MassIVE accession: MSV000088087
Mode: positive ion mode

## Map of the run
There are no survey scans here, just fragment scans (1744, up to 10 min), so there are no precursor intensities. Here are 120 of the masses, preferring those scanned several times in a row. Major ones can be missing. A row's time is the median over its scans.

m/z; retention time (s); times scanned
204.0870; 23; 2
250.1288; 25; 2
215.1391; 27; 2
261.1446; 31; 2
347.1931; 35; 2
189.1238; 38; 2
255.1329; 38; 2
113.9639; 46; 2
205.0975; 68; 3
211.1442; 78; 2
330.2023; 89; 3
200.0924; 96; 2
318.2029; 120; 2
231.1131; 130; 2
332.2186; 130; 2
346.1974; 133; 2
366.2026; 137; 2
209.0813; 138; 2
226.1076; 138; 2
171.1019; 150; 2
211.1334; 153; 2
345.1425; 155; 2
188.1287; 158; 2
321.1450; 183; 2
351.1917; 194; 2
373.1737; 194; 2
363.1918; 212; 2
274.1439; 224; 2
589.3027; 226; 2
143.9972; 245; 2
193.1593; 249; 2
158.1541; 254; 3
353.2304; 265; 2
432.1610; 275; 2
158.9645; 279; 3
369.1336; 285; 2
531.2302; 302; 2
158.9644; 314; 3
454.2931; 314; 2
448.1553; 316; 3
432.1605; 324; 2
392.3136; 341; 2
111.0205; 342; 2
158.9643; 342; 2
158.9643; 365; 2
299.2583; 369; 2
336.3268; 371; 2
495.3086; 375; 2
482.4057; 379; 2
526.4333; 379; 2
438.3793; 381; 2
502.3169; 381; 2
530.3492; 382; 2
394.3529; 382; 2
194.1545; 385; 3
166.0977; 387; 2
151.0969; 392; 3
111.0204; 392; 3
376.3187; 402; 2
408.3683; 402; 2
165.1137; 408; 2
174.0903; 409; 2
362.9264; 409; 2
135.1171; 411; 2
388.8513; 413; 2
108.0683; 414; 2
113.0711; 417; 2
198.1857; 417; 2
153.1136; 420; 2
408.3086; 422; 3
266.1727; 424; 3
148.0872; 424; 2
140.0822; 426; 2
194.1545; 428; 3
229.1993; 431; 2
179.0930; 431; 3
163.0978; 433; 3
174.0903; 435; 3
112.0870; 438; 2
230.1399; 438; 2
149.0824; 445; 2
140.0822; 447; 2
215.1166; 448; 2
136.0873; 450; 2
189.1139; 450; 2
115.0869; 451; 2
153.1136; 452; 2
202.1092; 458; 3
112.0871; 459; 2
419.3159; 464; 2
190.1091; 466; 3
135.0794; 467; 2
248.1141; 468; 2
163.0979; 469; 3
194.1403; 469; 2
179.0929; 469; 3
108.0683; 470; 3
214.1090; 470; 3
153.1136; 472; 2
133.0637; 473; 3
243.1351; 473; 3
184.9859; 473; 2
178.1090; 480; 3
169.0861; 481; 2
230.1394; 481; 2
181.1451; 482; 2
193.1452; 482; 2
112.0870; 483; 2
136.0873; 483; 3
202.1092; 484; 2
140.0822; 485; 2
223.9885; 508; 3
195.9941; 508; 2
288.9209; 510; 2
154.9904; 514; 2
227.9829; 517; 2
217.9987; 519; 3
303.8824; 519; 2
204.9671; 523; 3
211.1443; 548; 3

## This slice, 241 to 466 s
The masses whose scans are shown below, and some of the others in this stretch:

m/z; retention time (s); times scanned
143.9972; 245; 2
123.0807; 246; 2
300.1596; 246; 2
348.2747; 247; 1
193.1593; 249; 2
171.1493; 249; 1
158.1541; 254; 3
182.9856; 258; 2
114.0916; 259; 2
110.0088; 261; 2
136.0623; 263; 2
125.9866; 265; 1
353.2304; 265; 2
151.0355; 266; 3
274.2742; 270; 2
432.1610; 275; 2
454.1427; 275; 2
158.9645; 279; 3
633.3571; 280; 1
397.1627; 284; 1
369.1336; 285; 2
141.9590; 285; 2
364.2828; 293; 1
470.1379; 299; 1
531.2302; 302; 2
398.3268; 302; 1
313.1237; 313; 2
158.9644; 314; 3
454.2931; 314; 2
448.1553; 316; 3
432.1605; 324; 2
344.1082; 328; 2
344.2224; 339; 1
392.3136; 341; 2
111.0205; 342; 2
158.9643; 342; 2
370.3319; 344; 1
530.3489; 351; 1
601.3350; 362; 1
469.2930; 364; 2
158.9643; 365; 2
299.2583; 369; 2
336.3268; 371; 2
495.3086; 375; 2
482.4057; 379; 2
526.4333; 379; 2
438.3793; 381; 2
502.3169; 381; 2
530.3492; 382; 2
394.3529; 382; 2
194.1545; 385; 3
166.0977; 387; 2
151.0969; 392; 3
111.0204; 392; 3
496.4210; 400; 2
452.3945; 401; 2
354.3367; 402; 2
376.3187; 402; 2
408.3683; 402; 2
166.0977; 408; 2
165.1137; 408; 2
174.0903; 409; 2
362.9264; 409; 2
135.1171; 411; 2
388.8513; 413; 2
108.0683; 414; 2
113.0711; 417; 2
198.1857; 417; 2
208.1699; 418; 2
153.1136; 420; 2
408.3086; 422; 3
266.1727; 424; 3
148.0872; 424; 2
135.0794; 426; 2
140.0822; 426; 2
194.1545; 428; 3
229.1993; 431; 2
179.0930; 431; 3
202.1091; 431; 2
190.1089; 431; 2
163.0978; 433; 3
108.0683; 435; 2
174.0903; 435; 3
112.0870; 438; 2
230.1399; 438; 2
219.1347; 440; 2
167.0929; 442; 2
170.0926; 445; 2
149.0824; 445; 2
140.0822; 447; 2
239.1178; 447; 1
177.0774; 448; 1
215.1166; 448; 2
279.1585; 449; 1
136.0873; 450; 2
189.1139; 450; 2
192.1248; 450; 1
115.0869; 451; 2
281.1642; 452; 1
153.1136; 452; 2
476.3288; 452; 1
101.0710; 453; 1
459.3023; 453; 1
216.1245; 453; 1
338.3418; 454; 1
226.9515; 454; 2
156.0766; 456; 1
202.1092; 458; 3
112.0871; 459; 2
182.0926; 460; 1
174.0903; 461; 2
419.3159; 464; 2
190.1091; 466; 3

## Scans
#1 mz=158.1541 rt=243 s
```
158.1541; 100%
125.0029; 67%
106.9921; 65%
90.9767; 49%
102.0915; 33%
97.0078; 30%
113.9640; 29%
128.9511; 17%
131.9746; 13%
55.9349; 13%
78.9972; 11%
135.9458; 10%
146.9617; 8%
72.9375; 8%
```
Composition C9H20NO+; not identified further. Some main peaks are unassigned, so the spectrum may be mixed.

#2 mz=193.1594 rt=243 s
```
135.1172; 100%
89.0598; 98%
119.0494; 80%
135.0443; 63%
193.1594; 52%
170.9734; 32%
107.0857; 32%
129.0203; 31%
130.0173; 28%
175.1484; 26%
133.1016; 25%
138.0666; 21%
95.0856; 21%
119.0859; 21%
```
Tentative composition C13H21O+.

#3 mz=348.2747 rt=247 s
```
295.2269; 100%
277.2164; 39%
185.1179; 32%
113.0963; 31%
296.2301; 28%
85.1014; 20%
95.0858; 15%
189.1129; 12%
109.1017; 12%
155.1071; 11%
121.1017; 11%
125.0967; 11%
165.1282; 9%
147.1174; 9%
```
A weak lead: FA 18:1;O3, C18H34O5, [M+NH4]+. Estimated probability 0.56.
Peak formulas, by exact mass:
- 295.2269 = C18H31O3+ (2 H2O + NH3 lost)
- 277.2164 = C18H29O2+
- 189.1129 = C9H17O4+
- 185.1179 = C10H17O3+
- 165.1282 = C11H17O+
- 155.1071 = C9H15O2+
- 147.1174 = C11H15+
- 125.0967 = C8H13O+
- 121.1017 = C9H13+
- 113.0963 = C7H13O+
- 109.1017 = C8H13+
- 95.0858 = C7H11+
- 85.1014 = C6H13+

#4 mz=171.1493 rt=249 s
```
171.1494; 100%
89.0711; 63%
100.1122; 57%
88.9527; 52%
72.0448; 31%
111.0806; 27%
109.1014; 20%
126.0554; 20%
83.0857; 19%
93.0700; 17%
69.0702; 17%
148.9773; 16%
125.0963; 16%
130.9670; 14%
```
C9H19N2O+; most likely C9H18N2O as [M+H]+. No structure assigned. Estimated probability 0.75.
Peak formulas, by exact mass:
- 171.1494 = C9H19N2O+ (precursor)
- 125.0963 = C8H13O+ (CH6N2 lost)
- 111.0806 = C7H11O+ (C2H8N2 lost)
- 109.1014 = C8H13+ (CH6N2O lost)
- 100.1122 = C6H14N+ (C3H5NO lost)
- 93.0700 = C7H9+
- 89.0711 = C3H9N2O+ (C6H10 lost)
- 83.0857 = C6H11+ (C3H8N2O lost)
- 72.0448 = C3H6NO+ (C6H13N lost)
- 69.0702 = C5H9+

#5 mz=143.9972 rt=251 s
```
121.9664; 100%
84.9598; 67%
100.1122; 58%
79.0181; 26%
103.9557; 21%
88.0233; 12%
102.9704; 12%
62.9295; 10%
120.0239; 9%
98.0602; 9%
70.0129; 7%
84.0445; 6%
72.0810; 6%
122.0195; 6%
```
By mass alone: 79.0181 C5H3O+. No formula scored well. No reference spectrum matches.

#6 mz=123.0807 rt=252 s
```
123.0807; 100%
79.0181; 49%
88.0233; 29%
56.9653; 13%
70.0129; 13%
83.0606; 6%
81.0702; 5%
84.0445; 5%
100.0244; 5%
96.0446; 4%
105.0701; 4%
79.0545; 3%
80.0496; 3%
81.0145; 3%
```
C8H11O+; most likely C8H10O as [M+H]+. No structure assigned.

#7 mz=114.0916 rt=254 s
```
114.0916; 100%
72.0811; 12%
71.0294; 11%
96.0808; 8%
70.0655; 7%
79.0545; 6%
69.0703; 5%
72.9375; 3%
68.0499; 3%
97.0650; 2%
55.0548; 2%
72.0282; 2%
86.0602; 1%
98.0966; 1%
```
C6H12NO+; most likely C6H11NO as [M+H]+. No structure assigned. Estimated probability 0.74.
Peak formulas, by exact mass:
- 114.0916 = C6H12NO+ (precursor)
- 97.0650 = C6H9O+ (NH3 lost)
- 96.0808 = C6H10N+ (H2O lost)
- 86.0602 = C4H8NO+ (C2H4 lost)
- 79.0545 = C6H7+ (H2O + NH3 lost)
- 72.0811 = C4H10N+ (C2H2O lost)
- 70.0655 = C4H8N+ (C2H4O lost)
- 69.0703 = C5H9+ (CH3NO lost)
- 68.0499 = C4H6N+ (C2H6O lost)
- 55.0548 = C4H7+ (C2H5NO lost)

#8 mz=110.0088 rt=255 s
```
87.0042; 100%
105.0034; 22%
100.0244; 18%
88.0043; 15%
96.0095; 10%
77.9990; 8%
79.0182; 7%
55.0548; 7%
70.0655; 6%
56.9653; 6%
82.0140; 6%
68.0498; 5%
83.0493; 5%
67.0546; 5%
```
Probably not a sample metabolite as such: magnesium adduct ion, MgC3H4NO2+. Estimated probability 0.94.

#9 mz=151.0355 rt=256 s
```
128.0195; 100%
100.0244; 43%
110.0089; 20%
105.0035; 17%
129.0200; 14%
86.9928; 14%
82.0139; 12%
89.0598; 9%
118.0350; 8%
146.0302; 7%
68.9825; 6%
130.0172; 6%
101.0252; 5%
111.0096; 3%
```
Probably not a sample metabolite as such: magnesium adduct ion, MgC5H7N2O2+. Estimated probability 0.79.

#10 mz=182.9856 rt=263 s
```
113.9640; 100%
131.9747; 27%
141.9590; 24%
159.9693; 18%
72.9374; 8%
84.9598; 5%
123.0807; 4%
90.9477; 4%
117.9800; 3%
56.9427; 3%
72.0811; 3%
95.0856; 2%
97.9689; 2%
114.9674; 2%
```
Likely inorganic or metal-containing ion. Estimated probability 0.80.

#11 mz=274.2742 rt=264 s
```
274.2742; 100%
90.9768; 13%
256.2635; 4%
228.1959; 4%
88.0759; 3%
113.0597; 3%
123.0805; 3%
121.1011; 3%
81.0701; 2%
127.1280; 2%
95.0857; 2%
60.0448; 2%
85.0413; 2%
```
Tentative composition C16H36NO2+.

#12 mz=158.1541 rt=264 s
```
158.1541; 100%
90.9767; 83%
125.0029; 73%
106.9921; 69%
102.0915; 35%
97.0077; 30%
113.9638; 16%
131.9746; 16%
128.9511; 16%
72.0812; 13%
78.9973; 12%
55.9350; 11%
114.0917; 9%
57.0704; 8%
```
Composition C9H20NO+; not identified further. Some main peaks are unassigned, so the spectrum may be mixed.

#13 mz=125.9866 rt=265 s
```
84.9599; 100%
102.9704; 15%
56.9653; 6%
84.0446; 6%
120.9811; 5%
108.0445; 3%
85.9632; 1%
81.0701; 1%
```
Probably not a sample metabolite as such: calcium adduct ion, CaC3H4NO2+. Estimated probability 0.65.

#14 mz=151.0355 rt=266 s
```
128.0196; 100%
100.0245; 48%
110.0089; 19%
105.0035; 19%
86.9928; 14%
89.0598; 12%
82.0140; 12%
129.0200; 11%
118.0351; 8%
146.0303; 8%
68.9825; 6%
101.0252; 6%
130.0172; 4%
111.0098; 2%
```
Probably not a sample metabolite as such: magnesium adduct ion, MgC5H7N2O2+. Estimated probability 0.79.

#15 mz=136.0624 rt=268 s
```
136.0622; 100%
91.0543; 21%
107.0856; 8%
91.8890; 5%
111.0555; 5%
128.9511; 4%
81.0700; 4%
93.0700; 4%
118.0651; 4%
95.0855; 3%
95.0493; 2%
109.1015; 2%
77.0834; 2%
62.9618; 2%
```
Tentative composition C5H6N5+.

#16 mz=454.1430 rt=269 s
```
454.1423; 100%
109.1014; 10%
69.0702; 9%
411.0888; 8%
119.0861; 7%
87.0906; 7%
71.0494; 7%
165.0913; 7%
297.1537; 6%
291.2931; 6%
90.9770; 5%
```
C26H22FNNaO4+; most likely C26H22FNO4 as [M+Na]+. No structure assigned. This ion alone may not settle the call. Estimated probability 0.72.
Peak formulas, by exact mass:
- 454.1423 = C26H22FNNaO4+ (precursor)
- 411.0888 = C23H15FNNaO4+•
- 165.0913 = C10H13O2+
- 109.1014 = C8H13+
- 71.0494 = C4H7O+
- 69.0702 = C5H9+

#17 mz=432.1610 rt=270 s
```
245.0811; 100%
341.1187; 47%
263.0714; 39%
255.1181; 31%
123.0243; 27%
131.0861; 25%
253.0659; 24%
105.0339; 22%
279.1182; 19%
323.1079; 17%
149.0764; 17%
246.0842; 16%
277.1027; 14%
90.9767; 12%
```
Elutes with scan 16, and together they fit one molecule, C26H22FNO4, as [M+Na]+ there and [M+H]+ here. That would make the ion C26H23FNO4+.
Peak formulas, by exact mass:
- 277.1027 = C19H14FO+
- 245.0811 = C14H13O4+
- 149.0764 = C10H10F+
- 123.0243 = C7H4FO+

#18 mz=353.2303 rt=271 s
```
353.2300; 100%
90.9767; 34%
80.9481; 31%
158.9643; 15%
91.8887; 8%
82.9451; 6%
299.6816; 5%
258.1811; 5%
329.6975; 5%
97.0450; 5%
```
Tentative composition C18H34NaO5+. A better scan would help confirm this.

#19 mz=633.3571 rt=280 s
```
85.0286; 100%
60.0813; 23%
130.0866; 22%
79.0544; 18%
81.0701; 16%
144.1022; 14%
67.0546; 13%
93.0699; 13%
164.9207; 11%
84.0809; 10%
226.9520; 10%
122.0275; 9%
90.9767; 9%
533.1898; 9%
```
By mass alone: 144.1022 C7H14NO2+, 130.0866 C6H12NO2+, 93.0699 C7H9+, 85.0286 C4H5O2+, 84.0809 C5H10N+, 81.0701 C6H9+, 79.0544 C6H7+, 67.0546 C5H7+, 60.0813 C3H10N+. Ranked ion formulas (unconfirmed): C34H53N2O7S+ 0.17. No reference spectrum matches.

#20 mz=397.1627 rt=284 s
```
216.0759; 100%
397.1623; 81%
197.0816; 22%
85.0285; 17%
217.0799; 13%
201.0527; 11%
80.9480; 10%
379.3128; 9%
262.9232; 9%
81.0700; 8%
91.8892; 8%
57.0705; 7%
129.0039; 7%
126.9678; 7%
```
[M+Na]+ of C21H26O6; a weak lead is C=CCc1cc(OC)c(OC(C)C(O)c2ccc(O)c(OC)c2)c(OC)c1 or something close to it. Estimated probability 0.57.
Peak formulas, by exact mass:
- 397.1623 = C21H26NaO6+ (precursor)
- 216.0759 = C11H13NaO3+•
- 201.0527 = C10H10NaO3+
- 197.0816 = C10H13O4+
- 85.0285 = C4H5O2+
- 81.0700 = C6H9+
- 57.0705 = C4H9+
Candidates for C21H26O6 [M+Na]+, with the chance of each:
- C=CCc1cc(OC)c(OC(C)C(O)c2ccc(O)c(OC)c2)c(OC)c1, p=0.33
- C=CCc1cc(OC)c(OC(C)C(O)c2cc(O)cc(OC)c2)c(OC)c1, p=0.06
- not listed, p=0.61

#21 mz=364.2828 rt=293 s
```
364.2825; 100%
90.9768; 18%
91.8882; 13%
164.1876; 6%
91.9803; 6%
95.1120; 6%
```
Composition C20H39NNaO3+; not identified further. This ion alone may not settle the call.

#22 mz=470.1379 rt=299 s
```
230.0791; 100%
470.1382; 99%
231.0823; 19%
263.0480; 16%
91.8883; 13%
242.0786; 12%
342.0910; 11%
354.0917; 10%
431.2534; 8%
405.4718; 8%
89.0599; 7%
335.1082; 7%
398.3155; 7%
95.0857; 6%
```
Tentative composition C26H22FNNaO5+. This ion alone may not settle the call. Estimated probability 0.70.
Peak formulas, by exact mass:
- 470.1382 = C26H22FNNaO5+ (precursor)
- 354.0917 = C21H14FNNaO2+
- 242.0786 = C12H13NNaO3+
- 230.0791 = C11H13NNaO3+
- 95.0857 = C7H11+

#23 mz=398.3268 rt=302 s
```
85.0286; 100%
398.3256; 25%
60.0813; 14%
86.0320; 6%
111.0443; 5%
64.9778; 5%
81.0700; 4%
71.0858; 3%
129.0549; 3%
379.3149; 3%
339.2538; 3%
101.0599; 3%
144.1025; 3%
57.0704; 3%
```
Fragments are those of a acylcarnitine. Mass fits CAR 16:1, C23H43NO4, as [M+H]+. Double-bond position and branching are not determined.
Peak formulas, by exact mass:
- 398.3256 = C23H44NO4+ (precursor)
- 111.0443 = C6H7O2+
- 85.0286 = C4H5O2+
- 81.0700 = C6H9+
- 60.0813 = C3H10N+

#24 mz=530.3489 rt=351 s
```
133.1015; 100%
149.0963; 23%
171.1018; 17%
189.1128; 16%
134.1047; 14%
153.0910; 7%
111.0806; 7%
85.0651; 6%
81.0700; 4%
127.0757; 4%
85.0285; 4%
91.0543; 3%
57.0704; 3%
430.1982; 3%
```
C31H48NO6+; most likely C31H44O6 as [M+NH4]+. No structure assigned. Estimated probability 0.88.
Peak formulas, by exact mass:
- 189.1128 = C9H17O4+
- 171.1018 = C9H15O3+
- 153.0910 = C9H13O2+
- 149.0963 = C10H13O+
- 133.1015 = C10H13+
- 111.0806 = C7H11O+
- 85.0651 = C5H9O+

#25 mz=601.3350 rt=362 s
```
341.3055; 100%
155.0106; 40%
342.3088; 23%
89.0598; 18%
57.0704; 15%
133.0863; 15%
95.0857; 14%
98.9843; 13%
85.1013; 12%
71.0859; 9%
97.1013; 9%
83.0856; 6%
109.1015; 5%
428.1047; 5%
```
Likely the lipid LPI 18:0 (C27H53O12P, [M+H]+). Estimated probability 0.76.
Peak formulas, by exact mass:
- 341.3055 = C21H41O3+
- 155.0106 = C3H8O5P+
- 133.0863 = C6H13O3+
- 109.1015 = C8H13+
- 98.9843 = H4O4P+
- 97.1013 = C7H13+
- 95.0857 = C7H11+
- 89.0598 = C4H9O2+
- 85.1013 = C6H13+
- 83.0856 = C6H11+
- 71.0859 = C5H11+
- 57.0704 = C4H9+

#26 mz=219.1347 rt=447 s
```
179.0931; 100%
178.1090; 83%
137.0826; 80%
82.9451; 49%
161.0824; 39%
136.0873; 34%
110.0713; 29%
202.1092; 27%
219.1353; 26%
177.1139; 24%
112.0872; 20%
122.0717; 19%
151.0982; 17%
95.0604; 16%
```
Composition C10H15N6+; not identified further. Estimated probability 0.97.
Peak formulas, by exact mass:
- 219.1353 = C10H15N6+ (precursor)
- 202.1092 = C10H12N5+ (NH3 lost)
- 178.1090 = C8H12N5+ (C2H3N lost)
- 161.0824 = C8H9N4+ (C2H6N2 lost)
- 151.0982 = C7H11N4+ (C3H4N2 lost)
- 137.0826 = C6H9N4+ (C4H6N2 lost)
- 136.0873 = C7H10N3+ (C3H5N3 lost)
- 122.0717 = C6H8N3+ (C4H7N3 lost)
- 112.0872 = C5H10N3+
- 110.0713 = C5H8N3+
- 95.0604 = C5H7N2+

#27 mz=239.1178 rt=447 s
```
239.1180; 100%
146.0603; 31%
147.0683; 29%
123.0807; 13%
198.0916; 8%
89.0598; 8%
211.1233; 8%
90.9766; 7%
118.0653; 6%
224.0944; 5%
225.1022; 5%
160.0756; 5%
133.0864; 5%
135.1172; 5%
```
C15H15N2O+; most likely C15H14N2O as [M+H]+. No structure assigned. A better scan would help confirm this. Estimated probability 0.71.
Peak formulas, by exact mass:
- 239.1180 = C15H15N2O+ (precursor)
- 225.1022 = C14H13N2O+ (CH2 lost)
- 224.0944 = C14H12N2O+•
- 211.1233 = C14H15N2+ (CO lost)
- 198.0916 = C13H12NO+ (C2H3N lost)
- 160.0756 = C10H10NO+ (C5H5N lost)
- 147.0683 = C9H9NO+•
- 146.0603 = C9H8NO+ (C6H7N lost)
- 123.0807 = C8H11O+
- 118.0653 = C8H8N+

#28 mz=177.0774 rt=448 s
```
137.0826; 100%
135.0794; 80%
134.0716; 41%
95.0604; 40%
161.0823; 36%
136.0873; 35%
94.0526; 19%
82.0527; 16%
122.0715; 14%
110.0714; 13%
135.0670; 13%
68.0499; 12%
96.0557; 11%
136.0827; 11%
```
Tentative composition C8H9N4O+. Estimated probability 0.85.
Peak formulas, by exact mass:
- 135.0794 = C7H9N3+•
- 135.0670 = C6H7N4+ (C2H2O lost)
- 134.0716 = C7H8N3+ (HNCO lost)
- 122.0715 = C6H8N3+ (C2HNO lost)
- 110.0714 = C5H8N3+ (C3HNO lost)
- 96.0557 = C4H6N3+ (C4H3NO lost)
- 95.0604 = C5H7N2+ (C3H2N2O lost)
- 94.0526 = C5H6N2+•
- 68.0499 = C4H6N+

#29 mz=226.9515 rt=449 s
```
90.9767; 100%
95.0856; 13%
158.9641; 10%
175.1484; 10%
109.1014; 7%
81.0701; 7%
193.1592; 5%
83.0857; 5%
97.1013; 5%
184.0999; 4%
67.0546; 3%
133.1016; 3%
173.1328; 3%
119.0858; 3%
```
Likely salt cluster ion. Estimated probability 0.97.

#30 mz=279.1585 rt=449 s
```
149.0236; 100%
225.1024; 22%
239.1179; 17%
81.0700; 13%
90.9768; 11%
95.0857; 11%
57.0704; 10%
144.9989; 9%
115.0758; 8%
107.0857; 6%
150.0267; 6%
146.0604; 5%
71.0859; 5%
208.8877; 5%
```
Tentative composition C16H23O4+. Estimated probability 0.74. Likely class: Benzene and substituted derivatives. A better scan would help confirm this.
Peak formulas, by exact mass:
- 149.0236 = C8H5O3+
- 115.0758 = C6H11O2+
- 107.0857 = C8H11+
- 95.0857 = C7H11+
- 81.0700 = C6H9+
- 71.0859 = C5H11+
- 57.0704 = C4H9+
Candidates for C16H22O4 [M+H]+, with the chance of each:
- Dibutyl phthalate, CCCCOC(=O)c1ccccc1C(=O)OCCCC, p=0.08
- Diisobutyl phthalate, CC(C)COC(=O)c1ccccc1C(=O)OCC(C)C, p=0.03
- not listed, p=0.89

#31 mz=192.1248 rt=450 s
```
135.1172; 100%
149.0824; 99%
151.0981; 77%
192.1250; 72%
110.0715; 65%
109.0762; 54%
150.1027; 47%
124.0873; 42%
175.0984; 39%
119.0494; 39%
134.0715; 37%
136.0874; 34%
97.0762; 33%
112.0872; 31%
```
Tentative composition C9H14N5+. Estimated probability 0.88.
Peak formulas, by exact mass:
- 192.1250 = C9H14N5+ (precursor)
- 175.0984 = C9H11N4+ (NH3 lost)
- 151.0981 = C7H11N4+ (C2H3N lost)
- 150.1027 = C8H12N3+ (CH2N2 lost)
- 149.0824 = C7H9N4+ (C2H5N lost)
- 136.0874 = C7H10N3+ (C2H4N2 lost)
- 134.0715 = C7H8N3+ (C2H6N2 lost)
- 124.0873 = C6H10N3+ (C3H4N2 lost)
- 112.0872 = C5H10N3+ (C4H4N2 lost)
- 110.0715 = C5H8N3+ (C4H6N2 lost)
- 109.0762 = C6H9N2+ (C3H5N3 lost)
- 97.0762 = C5H9N2+ (C4H5N3 lost)

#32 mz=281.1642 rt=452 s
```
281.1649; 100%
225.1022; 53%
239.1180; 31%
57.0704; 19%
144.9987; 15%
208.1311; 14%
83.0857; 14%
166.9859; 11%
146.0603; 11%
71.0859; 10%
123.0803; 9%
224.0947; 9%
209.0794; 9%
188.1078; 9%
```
Mass differences fit C3H6 to 239.1180, C4H8 to 225.1022. By mass alone: 123.0803 C8H11O+, 83.0857 C6H11+, 71.0859 C5H11+, 57.0704 C4H9+. Ranked ion formulas (unconfirmed): C18H21N2O+ 0.24. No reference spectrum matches.

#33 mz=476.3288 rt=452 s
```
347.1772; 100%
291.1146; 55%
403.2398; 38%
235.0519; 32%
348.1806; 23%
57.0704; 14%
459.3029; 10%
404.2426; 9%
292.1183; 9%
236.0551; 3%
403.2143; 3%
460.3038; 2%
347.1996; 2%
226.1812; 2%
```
Tentatively bis(2,4-ditert-butylphenyl) hydrogen phosphite, CC(C)(C)c1ccc(OP(O)Oc2ccc(C(C)(C)C)cc2C(C)(C)C)c(C(C)(C)C)c1 (C28H43O3P, [M+NH4]+). Estimated probability 0.59. Likely class: Benzene and substituted derivatives.
Peak formulas, by exact mass:
- 459.3029 = C28H44O3P+ (NH3 lost)
- 403.2398 = C24H36O3P+ (C4H11N lost)
- 347.1772 = C20H28O3P+
- 291.1146 = C16H20O3P+
- 235.0519 = C12H12O3P+
- 57.0704 = C4H9+
Candidates for C28H43O3P [M+NH4]+, with the chance of each:
- bis(2,4-ditert-butylphenyl) hydrogen phosphite, CC(C)(C)c1ccc(OP(O)Oc2ccc(C(C)(C)C)cc2C(C)(C)C)c(C(C)(C)C)c1, p=0.59
- not listed, p=0.41

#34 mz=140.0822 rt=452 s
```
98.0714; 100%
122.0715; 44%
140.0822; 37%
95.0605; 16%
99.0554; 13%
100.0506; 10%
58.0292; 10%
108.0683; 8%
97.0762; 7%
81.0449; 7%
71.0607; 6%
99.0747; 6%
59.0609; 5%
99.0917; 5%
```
C6H10N3O+; most likely C6H9N3O as [M+H]+. No structure assigned. Estimated probability 0.84.
Peak formulas, by exact mass:
- 140.0822 = C6H10N3O+ (precursor)
- 122.0715 = C6H8N3+ (H2O lost)
- 100.0506 = C3H6N3O+ (C3H4 lost)
- 99.0554 = C4H7N2O+ (C2H3N lost)
- 98.0714 = C4H8N3+ (C2H2O lost)
- 97.0762 = C5H9N2+ (HNCO lost)
- 95.0605 = C5H7N2+ (CH3NO lost)
- 81.0449 = C4H5N2+ (C2H5NO lost)
- 71.0607 = C3H7N2+ (C3H3NO lost)
- 59.0609 = C2H7N2+ (C4H3NO lost)
- 58.0292 = C2H4NO+ (C4H6N2 lost)

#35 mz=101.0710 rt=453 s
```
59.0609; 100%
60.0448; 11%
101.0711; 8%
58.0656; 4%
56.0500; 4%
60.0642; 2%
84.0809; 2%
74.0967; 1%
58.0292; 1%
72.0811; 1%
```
C4H9N2O+; most likely C4H8N2O as [M+H]+. No structure assigned. Estimated probability 0.80.
Peak formulas, by exact mass:
- 101.0711 = C4H9N2O+ (precursor)
- 60.0448 = C2H6NO+ (C2H3N lost)
- 59.0609 = C2H7N2+ (C2H2O lost)

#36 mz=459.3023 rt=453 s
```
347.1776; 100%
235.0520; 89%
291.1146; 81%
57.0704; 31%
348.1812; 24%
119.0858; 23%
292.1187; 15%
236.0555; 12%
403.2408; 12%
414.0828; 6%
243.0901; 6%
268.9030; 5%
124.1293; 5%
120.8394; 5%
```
Comes out with scan 33, and together they fit one molecule, C28H43O3P, as [M+NH4]+ there and [M+H]+ here. The ion is then C28H44O3P+.
Peak formulas, by exact mass:
- 403.2408 = C24H36O3P+ (C4H8 lost)
- 347.1776 = C20H28O3P+
- 291.1146 = C16H20O3P+
- 235.0520 = C12H12O3P+
- 119.0858 = C9H11+
- 57.0704 = C4H9+
Candidates for C28H43O3P [M+H]+, with the chance of each:
- bis(2,4-ditert-butylphenyl) hydrogen phosphite, CC(C)(C)c1ccc(OP(O)Oc2ccc(C(C)(C)C)cc2C(C)(C)C)c(C(C)(C)C)c1, p=0.49
- bis(3,5-ditert-butylphenyl) hydrogen phosphite, CC(C)(C)c1cc(OP(O)Oc2cc(C(C)(C)C)cc(C(C)(C)C)c2)cc(C(C)(C)C)c1, p=0.03
- bis(3,4-ditert-butylphenyl) hydrogen phosphite, CC(C)(C)c1ccc(OP(O)Oc2ccc(C(C)(C)C)c(C(C)(C)C)c2)cc1C(C)(C)C, p=0.03
- not listed, p=0.45

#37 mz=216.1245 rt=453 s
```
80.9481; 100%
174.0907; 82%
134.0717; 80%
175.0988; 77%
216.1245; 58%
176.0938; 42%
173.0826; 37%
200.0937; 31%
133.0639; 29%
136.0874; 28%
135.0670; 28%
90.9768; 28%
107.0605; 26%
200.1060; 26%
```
Tentative composition C11H14N5+. This spectrum alone may not be enough to confirm it. Estimated probability 0.80.
Peak formulas, by exact mass:
- 216.1245 = C11H14N5+ (precursor)
- 200.1060 = C11H12N4+•
- 200.0937 = C10H10N5+ (CH4 lost)
- 176.0938 = C8H10N5+ (C3H4 lost)
- 175.0988 = C9H11N4+ (C2H3N lost)
- 174.0907 = C9H10N4+•
- 173.0826 = C9H9N4+ (C2H5N lost)
- 136.0874 = C7H10N3+ (C4H4N2 lost)
- 135.0670 = C6H7N4+ (C5H7N lost)
- 134.0717 = C7H8N3+ (C4H6N2 lost)
- 133.0639 = C7H7N3+•
- 107.0605 = C6H7N2+

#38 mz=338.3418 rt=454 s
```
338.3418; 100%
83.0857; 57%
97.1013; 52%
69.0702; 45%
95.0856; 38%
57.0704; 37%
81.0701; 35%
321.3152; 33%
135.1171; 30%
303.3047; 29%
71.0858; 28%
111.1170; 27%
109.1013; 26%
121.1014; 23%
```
C22H44NO+; most likely C22H43NO as [M+H]+. No structure assigned. Estimated probability 0.95.
Peak formulas, by exact mass:
- 338.3418 = C22H44NO+ (precursor)
- 321.3152 = C22H41O+ (NH3 lost)
- 303.3047 = C22H39+ (H2O + NH3 lost)
- 135.1171 = C10H15+
- 121.1014 = C9H13+
- 111.1170 = C8H15+
- 109.1013 = C8H13+
- 97.1013 = C7H13+
- 95.0856 = C7H11+
- 83.0857 = C6H11+
- 81.0701 = C6H9+
- 71.0858 = C5H11+
- 69.0702 = C5H9+
- 57.0704 = C4H9+

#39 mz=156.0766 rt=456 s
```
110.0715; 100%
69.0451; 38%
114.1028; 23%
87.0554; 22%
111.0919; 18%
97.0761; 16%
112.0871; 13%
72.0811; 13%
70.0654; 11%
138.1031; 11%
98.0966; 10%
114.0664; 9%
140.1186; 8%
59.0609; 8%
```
Tentatively histidine, NC(Cc1c[nH]cn1)C(=O)O (C6H9N3O2, [M+H]+). Estimated probability 0.63.
Peak formulas, by exact mass:
- 114.0664 = C4H8N3O+ (C2H2O lost)
- 112.0871 = C5H10N3+ (CO2 lost)
- 110.0715 = C5H8N3+ (CH2O2 lost)
- 97.0761 = C5H9N2+ (CHNO2 lost)
- 87.0554 = C3H7N2O+ (C3H3NO lost)
- 72.0811 = C4H10N+ (C2N2O2 lost)
- 70.0654 = C4H8N+ (C2H2N2O2 lost)
- 69.0451 = C3H5N2+ (C3H5NO2 lost)
- 59.0609 = C2H7N2+ (C4H3NO2 lost)
Candidates for C6H9N3O2 [M+H]+, with the chance of each:
- histidine, NC(Cc1c[nH]cn1)C(=O)O, p=0.63
- not listed, p=0.37

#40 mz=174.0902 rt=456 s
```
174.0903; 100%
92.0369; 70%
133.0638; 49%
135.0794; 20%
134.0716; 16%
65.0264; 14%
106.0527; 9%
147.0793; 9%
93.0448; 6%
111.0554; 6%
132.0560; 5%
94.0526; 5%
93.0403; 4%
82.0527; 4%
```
Mass differences fit HCN to 147.0793. By mass alone: 134.0716 C7H8N3+, 132.0560 C7H6N3+. No formula scored well. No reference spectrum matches.

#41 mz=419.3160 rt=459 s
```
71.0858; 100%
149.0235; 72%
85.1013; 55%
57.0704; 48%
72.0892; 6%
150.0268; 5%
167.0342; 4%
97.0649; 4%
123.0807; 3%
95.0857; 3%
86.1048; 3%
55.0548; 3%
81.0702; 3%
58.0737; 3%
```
Ranked ion formulas (unconfirmed): C26H43O4+ 0.89. If C26H43O4+: peaks explained: 167.0342 C8H7O4+, 149.0235 C8H5O3+, 97.0649 C6H9O+, 85.1013 C6H13+, 71.0858 C5H11+, 57.0704 C4H9+. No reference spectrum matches.

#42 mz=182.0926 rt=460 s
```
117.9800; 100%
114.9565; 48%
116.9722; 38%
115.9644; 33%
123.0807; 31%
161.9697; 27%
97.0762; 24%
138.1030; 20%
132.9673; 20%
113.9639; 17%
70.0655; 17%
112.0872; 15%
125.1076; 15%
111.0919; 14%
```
Tentative composition C8H12N3O2+. This ion alone may not settle the call. Some main peaks are unassigned, so the spectrum may be mixed.

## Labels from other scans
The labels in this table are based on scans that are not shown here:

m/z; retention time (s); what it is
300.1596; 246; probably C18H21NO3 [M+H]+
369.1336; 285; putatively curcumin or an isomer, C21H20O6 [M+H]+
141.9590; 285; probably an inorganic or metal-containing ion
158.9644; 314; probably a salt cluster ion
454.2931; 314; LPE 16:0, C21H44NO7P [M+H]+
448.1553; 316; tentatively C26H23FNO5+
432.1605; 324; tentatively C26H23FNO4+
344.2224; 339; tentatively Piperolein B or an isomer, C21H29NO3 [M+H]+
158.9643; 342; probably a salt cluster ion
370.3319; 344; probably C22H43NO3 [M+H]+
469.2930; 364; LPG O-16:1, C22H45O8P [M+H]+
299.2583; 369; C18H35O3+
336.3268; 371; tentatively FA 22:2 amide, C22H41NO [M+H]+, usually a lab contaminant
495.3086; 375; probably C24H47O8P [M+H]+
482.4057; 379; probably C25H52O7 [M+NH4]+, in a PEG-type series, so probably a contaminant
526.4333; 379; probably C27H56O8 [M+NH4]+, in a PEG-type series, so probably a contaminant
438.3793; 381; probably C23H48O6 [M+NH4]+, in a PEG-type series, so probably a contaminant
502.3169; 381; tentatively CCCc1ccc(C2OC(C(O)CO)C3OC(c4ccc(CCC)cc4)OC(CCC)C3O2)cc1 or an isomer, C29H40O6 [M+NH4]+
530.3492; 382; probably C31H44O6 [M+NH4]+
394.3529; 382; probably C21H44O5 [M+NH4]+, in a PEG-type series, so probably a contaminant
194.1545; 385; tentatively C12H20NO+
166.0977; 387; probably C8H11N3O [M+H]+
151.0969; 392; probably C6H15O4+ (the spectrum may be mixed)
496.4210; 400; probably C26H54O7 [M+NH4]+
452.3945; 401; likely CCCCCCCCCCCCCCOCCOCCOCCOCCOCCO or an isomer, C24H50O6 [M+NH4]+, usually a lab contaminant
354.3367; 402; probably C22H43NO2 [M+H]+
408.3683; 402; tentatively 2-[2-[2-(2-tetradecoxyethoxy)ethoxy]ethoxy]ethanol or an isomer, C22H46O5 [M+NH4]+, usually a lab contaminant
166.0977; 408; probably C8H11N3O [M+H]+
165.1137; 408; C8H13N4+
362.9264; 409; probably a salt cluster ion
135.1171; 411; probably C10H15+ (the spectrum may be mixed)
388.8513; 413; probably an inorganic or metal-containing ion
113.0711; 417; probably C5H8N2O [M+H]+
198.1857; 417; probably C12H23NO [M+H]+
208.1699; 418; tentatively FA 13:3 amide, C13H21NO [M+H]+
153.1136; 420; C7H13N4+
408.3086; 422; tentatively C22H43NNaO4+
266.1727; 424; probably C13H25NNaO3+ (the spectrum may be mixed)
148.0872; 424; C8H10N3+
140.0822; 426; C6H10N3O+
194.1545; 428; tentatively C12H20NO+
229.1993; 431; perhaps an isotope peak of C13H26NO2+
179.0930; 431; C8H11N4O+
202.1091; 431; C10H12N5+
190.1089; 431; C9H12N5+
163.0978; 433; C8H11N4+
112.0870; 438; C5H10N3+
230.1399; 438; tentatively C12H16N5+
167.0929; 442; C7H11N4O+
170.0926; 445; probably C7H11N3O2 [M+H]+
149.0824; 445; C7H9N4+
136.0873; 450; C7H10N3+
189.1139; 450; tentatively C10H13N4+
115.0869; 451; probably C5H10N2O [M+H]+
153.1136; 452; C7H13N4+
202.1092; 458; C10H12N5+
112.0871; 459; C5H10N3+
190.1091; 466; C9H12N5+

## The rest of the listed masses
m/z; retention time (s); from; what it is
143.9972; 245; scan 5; unlabelled
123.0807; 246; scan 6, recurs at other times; probably C8H10O [M+H]+ (perhaps background, or a peak's tail)
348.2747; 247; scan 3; tentatively FA 18:1;O3, C18H34O5 [M+NH4]+
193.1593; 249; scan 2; tentatively C13H21O+
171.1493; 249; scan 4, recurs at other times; probably C9H18N2O [M+H]+ (perhaps background, or a peak's tail)
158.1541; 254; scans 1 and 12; probably C9H20NO+ (the spectrum may be mixed)
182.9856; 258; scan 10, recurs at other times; probably an inorganic or metal-containing ion (perhaps background, or a peak's tail)
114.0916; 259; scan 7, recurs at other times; probably C6H11NO [M+H]+ (perhaps background, or a peak's tail)
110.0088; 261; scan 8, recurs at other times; probably a magnesium adduct ion (perhaps background, or a peak's tail)
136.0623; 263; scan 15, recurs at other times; tentatively C5H6N5+ (perhaps background, or a peak's tail)
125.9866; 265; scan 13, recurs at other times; probably a calcium adduct ion (perhaps background, or a peak's tail)
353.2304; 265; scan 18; tentatively C18H34NaO5+
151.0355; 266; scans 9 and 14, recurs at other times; probably a magnesium adduct ion (perhaps background, or a peak's tail)
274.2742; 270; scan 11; tentatively C16H36NO2+
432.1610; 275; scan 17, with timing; probably [M+H]+ of the molecule that gives 454.1427 (C26H22FNO4)
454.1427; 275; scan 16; probably C26H22FNO4 [M+Na]+
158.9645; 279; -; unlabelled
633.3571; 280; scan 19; unlabelled
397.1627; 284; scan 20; tentatively C=CCc1cc(OC)c(OC(C)C(O)c2ccc(O)c(OC)c2)c(OC)c1 or an isomer, C21H26O6 [M+Na]+
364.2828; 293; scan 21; probably C20H39NNaO3+
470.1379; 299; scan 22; tentatively C26H22FNNaO5+
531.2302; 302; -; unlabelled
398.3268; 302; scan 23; CAR 16:1, C23H43NO4 [M+H]+
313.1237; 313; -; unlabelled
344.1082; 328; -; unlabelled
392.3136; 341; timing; probably [M+Na]+ of the molecule that gives 370.3319 (C22H43NO3)
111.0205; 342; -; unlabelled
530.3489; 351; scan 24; probably C31H44O6 [M+NH4]+
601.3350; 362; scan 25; likely LPI 18:0, C27H53O12P [M+H]+
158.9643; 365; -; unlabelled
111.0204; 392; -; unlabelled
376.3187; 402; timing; probably [M+Na]+ of the molecule that gives 354.3367 (C22H43NO2)
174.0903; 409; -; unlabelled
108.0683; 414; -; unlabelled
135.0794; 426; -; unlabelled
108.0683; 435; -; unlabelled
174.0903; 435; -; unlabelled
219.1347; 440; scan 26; C10H15N6+
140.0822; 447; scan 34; probably C6H9N3O [M+H]+
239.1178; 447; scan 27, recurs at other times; probably C15H14N2O [M+H]+ (perhaps background, or a peak's tail)
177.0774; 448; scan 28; tentatively C8H9N4O+
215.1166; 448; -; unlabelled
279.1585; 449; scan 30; tentatively C16H23O4+
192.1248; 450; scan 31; tentatively C9H14N5+
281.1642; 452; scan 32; unlabelled
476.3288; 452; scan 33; tentatively bis(2,4-ditert-butylphenyl) hydrogen phosphite, C28H43O3P [M+NH4]+, usually a lab contaminant
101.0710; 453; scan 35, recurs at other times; probably C4H8N2O [M+H]+ (perhaps background, or a peak's tail)
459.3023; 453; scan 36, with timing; probably [M+H]+ of the molecule that gives 476.3288 (C28H43O3P), usually a lab contaminant
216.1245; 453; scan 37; tentatively C11H14N5+
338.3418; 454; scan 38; probably C22H43NO [M+H]+
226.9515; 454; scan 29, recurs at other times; probably a salt cluster ion (perhaps background, or a peak's tail)
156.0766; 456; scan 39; tentatively histidine, C6H9N3O2 [M+H]+
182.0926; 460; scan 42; tentatively C8H12N3O2+ (the spectrum may be mixed)
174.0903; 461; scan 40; unlabelled
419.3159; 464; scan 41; unlabelled

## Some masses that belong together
- At 275 s, 2 masses probably come from one molecule, C26H22FNO4: 454.1427 [M+Na]+ and 432.1610 [M+H]+.
- At 344 s, 2 masses probably come from one molecule, C22H43NO3: 370.3319 [M+H]+ and 392.3136 [M+Na]+.
- At 402 s, 2 masses probably come from one molecule, C22H43NO2: 354.3367 [M+H]+ and 376.3187 [M+Na]+.
- At 452 s, 2 masses probably come from one molecule, tentatively bis(2,4-ditert-butylphenyl) hydrogen phosphite (C28H43O3P), usually a lab contaminant: 476.3288 [M+NH4]+ and 459.3023 [M+H]+.